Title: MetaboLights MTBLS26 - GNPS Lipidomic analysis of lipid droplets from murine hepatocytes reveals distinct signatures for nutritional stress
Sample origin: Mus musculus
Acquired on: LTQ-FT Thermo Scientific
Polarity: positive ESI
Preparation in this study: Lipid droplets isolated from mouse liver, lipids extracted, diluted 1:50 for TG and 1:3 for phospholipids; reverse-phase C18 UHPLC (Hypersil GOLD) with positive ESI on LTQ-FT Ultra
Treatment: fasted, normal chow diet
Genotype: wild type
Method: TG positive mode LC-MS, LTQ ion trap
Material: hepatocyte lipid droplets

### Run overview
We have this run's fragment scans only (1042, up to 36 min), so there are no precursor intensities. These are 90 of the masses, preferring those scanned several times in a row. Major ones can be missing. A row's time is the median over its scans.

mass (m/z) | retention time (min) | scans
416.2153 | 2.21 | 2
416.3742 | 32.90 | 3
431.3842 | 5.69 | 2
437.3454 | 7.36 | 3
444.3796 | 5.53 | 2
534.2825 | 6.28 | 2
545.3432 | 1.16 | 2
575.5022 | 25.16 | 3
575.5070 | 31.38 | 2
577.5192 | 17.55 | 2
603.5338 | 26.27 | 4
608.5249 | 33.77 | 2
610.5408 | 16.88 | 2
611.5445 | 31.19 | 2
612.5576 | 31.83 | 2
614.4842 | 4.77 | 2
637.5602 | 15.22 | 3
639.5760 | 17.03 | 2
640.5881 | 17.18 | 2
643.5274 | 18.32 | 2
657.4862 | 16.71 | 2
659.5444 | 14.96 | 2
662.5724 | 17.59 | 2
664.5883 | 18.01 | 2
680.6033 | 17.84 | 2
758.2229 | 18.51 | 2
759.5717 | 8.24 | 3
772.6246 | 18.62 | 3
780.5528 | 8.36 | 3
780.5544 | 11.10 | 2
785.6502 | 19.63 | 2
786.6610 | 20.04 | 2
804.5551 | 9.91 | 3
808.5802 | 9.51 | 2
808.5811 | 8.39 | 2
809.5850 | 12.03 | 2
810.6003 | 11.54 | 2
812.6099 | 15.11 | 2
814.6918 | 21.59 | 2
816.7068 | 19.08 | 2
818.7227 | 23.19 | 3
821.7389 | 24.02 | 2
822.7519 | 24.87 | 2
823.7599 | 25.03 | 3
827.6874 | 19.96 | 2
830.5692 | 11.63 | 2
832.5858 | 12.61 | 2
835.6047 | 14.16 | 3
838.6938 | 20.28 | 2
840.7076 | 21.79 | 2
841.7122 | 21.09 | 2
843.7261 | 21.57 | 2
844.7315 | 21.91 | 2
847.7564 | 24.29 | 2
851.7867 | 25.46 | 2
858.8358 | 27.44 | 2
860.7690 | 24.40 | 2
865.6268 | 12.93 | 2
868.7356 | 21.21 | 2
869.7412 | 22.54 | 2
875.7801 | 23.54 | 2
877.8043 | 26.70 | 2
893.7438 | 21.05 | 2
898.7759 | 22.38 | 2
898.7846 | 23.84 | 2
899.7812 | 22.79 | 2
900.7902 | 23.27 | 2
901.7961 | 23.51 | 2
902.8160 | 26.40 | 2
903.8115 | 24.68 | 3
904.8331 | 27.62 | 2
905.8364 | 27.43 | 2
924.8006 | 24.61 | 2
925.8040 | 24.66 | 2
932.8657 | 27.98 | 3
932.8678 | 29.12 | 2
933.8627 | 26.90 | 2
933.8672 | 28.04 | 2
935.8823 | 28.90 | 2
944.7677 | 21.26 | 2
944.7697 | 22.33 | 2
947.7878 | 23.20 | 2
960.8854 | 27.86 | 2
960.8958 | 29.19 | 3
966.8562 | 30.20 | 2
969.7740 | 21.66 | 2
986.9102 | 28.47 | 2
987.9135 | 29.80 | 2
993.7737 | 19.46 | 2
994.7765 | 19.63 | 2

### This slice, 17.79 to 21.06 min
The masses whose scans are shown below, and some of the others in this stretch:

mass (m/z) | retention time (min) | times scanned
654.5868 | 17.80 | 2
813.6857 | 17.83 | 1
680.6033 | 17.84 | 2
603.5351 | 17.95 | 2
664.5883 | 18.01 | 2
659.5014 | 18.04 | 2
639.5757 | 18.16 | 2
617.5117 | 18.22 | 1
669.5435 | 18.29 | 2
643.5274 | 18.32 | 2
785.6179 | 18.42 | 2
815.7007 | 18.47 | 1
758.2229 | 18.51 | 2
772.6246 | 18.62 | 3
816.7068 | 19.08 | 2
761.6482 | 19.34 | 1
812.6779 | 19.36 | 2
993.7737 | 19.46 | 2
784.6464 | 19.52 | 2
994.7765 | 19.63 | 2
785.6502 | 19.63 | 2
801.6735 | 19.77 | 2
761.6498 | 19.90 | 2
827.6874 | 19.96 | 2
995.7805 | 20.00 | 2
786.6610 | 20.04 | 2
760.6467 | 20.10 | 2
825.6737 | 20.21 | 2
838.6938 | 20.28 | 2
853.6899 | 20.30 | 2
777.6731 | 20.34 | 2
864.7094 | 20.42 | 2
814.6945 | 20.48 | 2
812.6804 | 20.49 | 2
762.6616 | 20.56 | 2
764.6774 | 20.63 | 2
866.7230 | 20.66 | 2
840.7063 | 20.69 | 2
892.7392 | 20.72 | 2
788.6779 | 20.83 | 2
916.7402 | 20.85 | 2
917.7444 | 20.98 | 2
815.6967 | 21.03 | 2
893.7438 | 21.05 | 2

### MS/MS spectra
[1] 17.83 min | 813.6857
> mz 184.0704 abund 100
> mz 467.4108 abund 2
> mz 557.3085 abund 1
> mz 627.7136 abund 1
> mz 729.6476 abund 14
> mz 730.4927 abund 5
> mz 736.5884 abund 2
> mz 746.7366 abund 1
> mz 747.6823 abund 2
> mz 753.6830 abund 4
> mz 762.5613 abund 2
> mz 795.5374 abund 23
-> Composition C47H94N2O6P+; not identified further.

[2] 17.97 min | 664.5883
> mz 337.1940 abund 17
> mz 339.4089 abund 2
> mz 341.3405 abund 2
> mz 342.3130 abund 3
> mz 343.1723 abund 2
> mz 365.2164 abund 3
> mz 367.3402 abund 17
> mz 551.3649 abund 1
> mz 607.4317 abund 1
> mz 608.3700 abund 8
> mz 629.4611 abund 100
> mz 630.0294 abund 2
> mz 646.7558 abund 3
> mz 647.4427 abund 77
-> Best ion formula, uncertain: C41H78NO5+. This scan alone may not settle the call. Much of the strong signal is not assigned to this ion.

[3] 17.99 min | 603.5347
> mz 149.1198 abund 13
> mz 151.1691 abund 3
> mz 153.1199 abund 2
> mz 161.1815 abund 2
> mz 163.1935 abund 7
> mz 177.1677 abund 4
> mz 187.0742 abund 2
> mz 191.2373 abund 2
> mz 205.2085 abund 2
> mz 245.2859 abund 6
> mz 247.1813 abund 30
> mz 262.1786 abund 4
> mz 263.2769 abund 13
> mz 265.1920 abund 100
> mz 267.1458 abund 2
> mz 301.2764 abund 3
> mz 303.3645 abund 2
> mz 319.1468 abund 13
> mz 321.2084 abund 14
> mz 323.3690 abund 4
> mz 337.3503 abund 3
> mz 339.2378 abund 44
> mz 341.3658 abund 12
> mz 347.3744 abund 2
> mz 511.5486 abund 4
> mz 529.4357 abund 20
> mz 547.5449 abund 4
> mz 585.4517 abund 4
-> Best ion formula, uncertain: C39H71O4+. This scan alone may not settle the call. Much of the strong signal is not assigned to this ion.

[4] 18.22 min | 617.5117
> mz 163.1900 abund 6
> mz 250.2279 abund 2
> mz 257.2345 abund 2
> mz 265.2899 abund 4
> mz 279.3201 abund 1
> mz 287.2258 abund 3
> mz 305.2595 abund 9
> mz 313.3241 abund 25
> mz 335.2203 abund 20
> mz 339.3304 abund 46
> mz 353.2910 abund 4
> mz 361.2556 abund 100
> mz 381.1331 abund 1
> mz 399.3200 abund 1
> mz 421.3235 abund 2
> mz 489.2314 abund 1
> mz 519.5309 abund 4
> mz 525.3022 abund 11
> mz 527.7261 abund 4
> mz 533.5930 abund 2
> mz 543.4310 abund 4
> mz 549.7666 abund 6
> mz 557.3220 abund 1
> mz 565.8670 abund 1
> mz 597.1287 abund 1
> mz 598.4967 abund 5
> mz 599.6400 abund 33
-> Best ion formula, uncertain: C37H70NaO5+. This ion alone may not settle the call. Much of the strong signal is not assigned to this ion.

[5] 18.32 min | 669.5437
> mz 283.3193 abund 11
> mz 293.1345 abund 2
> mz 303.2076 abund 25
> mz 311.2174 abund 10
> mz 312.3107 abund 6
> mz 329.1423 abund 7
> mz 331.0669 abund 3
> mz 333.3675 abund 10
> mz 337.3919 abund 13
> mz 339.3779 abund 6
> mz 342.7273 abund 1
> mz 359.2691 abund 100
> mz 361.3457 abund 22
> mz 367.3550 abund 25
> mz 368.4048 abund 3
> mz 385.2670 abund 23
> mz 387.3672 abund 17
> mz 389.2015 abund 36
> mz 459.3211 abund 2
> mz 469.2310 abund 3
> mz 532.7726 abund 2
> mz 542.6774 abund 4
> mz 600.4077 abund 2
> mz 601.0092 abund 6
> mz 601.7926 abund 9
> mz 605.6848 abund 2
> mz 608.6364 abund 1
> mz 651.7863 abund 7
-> Best ion formula, uncertain: C43H73O5+. This scan alone may not settle the call. Much of the strong signal is not assigned to this ion.

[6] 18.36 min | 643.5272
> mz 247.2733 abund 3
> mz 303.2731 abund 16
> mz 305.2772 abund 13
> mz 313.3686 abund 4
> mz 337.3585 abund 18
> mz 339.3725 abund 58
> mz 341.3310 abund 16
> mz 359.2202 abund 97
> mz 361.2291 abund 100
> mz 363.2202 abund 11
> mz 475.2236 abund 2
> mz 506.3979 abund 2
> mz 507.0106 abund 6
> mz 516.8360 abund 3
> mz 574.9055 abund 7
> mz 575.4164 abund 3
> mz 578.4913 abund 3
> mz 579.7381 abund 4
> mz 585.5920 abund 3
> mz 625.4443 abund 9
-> Best ion formula, uncertain: C39H72NaO5+. This ion alone may not settle the call. Much of the strong signal is not assigned to this ion.

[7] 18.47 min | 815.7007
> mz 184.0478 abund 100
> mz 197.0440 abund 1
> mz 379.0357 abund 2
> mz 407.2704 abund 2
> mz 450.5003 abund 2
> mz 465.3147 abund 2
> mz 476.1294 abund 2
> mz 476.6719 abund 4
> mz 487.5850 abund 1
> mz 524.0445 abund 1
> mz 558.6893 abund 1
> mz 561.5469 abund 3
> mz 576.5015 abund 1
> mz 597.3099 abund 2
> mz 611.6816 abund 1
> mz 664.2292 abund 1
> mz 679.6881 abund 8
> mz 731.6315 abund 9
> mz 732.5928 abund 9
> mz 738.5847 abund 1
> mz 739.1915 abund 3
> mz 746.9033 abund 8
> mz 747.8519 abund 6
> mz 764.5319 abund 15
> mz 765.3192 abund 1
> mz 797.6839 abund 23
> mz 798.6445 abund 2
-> Best ion formula, uncertain: C47H96N2O6P+.

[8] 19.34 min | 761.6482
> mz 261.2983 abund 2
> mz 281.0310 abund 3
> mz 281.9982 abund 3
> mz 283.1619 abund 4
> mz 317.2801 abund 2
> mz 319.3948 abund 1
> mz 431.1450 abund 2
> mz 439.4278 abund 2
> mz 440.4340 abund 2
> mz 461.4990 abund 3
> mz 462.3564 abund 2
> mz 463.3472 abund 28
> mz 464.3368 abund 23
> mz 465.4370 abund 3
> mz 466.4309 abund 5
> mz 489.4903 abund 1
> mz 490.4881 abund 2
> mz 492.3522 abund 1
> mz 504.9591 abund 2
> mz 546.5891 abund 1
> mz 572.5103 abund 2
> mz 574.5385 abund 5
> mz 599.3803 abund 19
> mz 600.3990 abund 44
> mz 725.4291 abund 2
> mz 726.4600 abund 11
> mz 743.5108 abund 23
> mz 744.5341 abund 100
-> Best ion formula, uncertain: C43H90N2O6P+. This scan alone may not settle the call. Much of the strong signal is not assigned to this ion.

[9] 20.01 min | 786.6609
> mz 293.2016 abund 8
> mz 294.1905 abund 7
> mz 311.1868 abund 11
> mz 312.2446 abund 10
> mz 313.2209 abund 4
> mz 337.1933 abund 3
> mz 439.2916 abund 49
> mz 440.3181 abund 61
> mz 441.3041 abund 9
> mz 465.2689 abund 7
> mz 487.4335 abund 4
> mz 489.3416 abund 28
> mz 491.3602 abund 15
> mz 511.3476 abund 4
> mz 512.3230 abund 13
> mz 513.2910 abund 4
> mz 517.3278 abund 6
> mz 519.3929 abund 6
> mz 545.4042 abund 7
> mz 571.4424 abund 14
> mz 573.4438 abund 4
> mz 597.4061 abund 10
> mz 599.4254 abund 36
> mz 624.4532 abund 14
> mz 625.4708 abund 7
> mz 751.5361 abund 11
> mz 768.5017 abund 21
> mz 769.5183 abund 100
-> Best ion formula, uncertain: C47H89NNaO6+. This ion alone may not settle the call. Much of the strong signal is not assigned to this ion.

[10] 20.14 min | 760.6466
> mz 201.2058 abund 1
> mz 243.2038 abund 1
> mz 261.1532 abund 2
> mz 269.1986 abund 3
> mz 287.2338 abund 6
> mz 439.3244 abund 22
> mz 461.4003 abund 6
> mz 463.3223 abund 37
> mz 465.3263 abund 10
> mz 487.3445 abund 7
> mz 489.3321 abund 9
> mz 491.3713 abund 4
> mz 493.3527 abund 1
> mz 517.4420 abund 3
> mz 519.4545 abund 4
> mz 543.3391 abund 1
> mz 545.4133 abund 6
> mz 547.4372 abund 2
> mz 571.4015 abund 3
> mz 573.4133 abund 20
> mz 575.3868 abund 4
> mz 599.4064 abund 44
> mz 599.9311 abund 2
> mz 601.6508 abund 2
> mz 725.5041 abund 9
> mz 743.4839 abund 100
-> Best ion formula, uncertain: C47H86NO6+. Much of the strong signal is not assigned to this ion.

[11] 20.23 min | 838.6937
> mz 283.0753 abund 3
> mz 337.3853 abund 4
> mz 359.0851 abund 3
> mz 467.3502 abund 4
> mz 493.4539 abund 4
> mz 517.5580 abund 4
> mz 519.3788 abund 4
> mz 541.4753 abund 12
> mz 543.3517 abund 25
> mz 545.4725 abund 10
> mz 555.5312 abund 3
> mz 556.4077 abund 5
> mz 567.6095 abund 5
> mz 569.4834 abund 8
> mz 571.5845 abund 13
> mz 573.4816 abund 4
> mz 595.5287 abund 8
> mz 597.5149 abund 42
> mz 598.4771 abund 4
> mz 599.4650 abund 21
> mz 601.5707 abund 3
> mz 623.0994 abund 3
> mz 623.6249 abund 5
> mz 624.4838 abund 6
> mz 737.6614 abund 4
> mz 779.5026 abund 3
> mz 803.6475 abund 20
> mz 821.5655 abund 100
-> Best ion formula, uncertain: C53H92NO6+. This scan alone may not settle the call.
Assigned peaks: 803.6475 C53H87O5+ (loss of H2O + NH3); 599.4650 C38H63O5+; 595.5287 C37H71O5+; 571.5845 C40H75O+; 567.6095 C38H79O2+; 467.3502 C31H47O3+; 337.3853 C24H49+

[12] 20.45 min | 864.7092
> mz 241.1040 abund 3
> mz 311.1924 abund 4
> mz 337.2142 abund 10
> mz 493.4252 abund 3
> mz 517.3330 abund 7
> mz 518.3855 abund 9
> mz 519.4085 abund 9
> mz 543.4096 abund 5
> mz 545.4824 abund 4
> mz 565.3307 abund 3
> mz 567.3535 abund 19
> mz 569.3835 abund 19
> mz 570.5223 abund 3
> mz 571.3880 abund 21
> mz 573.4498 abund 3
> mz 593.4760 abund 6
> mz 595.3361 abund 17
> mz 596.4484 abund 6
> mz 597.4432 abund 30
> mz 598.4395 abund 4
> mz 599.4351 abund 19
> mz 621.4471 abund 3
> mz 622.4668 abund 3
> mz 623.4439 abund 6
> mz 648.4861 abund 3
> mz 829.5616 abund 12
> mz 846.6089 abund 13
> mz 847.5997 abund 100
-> Best ion formula, uncertain: C53H95NNaO6+. This ion alone may not settle the call. Much of the strong signal is not assigned to this ion.

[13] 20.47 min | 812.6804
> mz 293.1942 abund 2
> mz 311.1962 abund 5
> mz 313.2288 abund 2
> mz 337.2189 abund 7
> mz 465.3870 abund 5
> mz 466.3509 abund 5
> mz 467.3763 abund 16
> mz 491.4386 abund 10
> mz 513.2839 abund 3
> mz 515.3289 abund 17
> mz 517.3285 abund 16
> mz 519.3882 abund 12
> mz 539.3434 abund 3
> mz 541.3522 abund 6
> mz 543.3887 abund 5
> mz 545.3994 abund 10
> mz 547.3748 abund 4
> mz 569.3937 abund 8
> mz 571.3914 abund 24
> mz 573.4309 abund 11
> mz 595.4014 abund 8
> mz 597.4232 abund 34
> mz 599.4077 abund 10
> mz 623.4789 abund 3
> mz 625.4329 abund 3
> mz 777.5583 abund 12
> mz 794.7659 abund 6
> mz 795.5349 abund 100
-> Best ion formula, uncertain: C51H90NO6+. Much of the strong signal is not assigned to this ion.

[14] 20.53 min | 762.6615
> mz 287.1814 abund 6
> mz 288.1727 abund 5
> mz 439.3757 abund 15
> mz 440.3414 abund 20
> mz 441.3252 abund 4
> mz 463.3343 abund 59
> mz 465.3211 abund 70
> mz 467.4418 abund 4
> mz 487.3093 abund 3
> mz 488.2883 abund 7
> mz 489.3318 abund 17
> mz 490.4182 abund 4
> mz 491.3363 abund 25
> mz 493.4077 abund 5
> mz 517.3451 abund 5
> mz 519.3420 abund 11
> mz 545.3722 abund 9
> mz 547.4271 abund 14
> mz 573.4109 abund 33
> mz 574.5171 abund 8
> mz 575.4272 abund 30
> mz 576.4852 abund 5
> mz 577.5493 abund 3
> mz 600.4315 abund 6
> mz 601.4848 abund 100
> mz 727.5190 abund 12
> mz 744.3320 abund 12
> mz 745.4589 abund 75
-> Best ion formula, uncertain: C47H88NO6+. Much of the strong signal is not assigned to this ion.

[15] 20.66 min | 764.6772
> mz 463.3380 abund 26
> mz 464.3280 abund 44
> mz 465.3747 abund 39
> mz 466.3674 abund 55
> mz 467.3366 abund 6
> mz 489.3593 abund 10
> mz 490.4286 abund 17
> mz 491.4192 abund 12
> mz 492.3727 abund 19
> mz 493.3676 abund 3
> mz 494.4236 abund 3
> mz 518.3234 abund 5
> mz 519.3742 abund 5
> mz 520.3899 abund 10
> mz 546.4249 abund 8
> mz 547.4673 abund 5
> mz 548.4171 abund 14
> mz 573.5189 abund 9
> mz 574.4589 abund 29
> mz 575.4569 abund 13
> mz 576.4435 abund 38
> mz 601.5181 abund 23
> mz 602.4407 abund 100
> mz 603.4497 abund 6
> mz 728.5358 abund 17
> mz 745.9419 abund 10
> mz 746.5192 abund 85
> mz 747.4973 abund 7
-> Best ion formula, uncertain: C47H90NO6+. Much of the strong signal is not assigned to this ion.

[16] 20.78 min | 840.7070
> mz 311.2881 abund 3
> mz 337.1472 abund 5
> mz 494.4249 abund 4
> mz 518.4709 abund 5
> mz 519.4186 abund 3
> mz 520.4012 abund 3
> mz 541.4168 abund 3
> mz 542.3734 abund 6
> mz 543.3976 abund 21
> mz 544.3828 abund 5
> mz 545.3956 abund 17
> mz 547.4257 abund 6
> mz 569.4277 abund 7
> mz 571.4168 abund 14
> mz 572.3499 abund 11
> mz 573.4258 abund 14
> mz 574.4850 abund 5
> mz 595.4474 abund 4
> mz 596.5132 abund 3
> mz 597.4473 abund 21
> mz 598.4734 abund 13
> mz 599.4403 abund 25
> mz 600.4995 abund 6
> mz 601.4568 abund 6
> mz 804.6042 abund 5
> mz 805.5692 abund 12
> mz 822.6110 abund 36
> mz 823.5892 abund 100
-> Best ion formula, uncertain: C53H94NO6+. Much of the strong signal is not assigned to this ion.

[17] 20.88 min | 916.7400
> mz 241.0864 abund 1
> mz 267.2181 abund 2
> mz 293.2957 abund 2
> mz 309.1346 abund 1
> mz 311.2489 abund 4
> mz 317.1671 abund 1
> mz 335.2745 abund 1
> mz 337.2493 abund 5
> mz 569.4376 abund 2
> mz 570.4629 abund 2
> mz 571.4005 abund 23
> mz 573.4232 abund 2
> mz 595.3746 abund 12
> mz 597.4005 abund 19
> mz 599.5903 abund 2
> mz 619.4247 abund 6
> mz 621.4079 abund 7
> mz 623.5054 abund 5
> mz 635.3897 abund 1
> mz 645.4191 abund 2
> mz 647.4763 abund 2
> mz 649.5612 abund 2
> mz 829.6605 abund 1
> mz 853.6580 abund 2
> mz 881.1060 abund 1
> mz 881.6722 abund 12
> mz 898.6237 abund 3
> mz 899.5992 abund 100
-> Best ion formula, uncertain: C59H98NO6+. Much of the strong signal is not assigned to this ion.

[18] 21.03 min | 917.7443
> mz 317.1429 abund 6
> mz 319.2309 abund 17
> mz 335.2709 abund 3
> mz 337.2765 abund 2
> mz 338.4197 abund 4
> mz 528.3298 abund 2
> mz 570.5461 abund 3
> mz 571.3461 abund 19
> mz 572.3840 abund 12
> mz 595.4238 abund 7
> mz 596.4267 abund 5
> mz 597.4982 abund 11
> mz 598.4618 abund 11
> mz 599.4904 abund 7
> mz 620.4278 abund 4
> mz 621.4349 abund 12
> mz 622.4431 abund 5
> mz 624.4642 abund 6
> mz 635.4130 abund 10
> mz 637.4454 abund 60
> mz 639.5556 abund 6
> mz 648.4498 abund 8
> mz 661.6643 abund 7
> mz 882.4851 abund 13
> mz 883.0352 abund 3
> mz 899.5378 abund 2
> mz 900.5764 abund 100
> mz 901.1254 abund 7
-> Best ion formula, uncertain: C59H98NO6+. What was isolated is the M+1 isotope of that ion.

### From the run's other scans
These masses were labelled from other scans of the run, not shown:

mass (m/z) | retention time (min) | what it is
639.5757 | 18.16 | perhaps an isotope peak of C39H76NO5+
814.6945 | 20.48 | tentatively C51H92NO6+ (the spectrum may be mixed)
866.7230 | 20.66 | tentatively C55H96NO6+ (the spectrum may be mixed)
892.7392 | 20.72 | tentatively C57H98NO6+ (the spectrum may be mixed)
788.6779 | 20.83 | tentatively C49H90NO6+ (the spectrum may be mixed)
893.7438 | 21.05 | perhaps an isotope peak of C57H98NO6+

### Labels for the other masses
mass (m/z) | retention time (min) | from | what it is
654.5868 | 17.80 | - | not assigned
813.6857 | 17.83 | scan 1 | probably C47H94N2O6P+
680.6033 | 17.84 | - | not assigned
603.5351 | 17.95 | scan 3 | tentatively C39H71O4+ (the spectrum may be mixed)
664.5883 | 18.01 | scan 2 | tentatively C41H78NO5+ (the spectrum may be mixed)
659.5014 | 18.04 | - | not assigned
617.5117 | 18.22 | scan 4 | tentatively C37H70NaO5+ (the spectrum may be mixed)
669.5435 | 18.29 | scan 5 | tentatively C43H73O5+ (the spectrum may be mixed)
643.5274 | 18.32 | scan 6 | tentatively C39H72NaO5+ (the spectrum may be mixed)
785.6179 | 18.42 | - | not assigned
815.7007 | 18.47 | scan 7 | tentatively C47H96N2O6P+
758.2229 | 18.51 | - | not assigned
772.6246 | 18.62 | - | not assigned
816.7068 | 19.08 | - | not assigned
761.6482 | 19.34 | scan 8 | tentatively C43H90N2O6P+ (the spectrum may be mixed)
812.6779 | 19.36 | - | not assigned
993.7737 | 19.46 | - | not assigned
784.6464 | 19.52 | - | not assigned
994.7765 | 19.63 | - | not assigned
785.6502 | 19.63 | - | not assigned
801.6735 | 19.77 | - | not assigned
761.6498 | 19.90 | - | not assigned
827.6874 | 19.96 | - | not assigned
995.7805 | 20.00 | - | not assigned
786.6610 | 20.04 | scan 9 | tentatively C47H89NNaO6+ (the spectrum may be mixed)
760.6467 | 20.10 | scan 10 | tentatively C47H86NO6+ (the spectrum may be mixed)
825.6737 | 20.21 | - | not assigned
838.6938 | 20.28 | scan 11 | tentatively C53H92NO6+
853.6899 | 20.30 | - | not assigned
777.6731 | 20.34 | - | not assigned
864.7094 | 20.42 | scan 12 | tentatively C53H95NNaO6+ (the spectrum may be mixed)
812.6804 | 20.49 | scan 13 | tentatively C51H90NO6+ (the spectrum may be mixed)
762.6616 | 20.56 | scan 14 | tentatively C47H88NO6+ (the spectrum may be mixed)
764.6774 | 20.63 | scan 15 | tentatively C47H90NO6+ (the spectrum may be mixed)
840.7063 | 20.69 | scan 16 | tentatively C53H94NO6+ (the spectrum may be mixed)
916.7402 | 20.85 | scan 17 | tentatively C59H98NO6+ (the spectrum may be mixed)
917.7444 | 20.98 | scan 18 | perhaps an isotope peak of C59H98NO6+
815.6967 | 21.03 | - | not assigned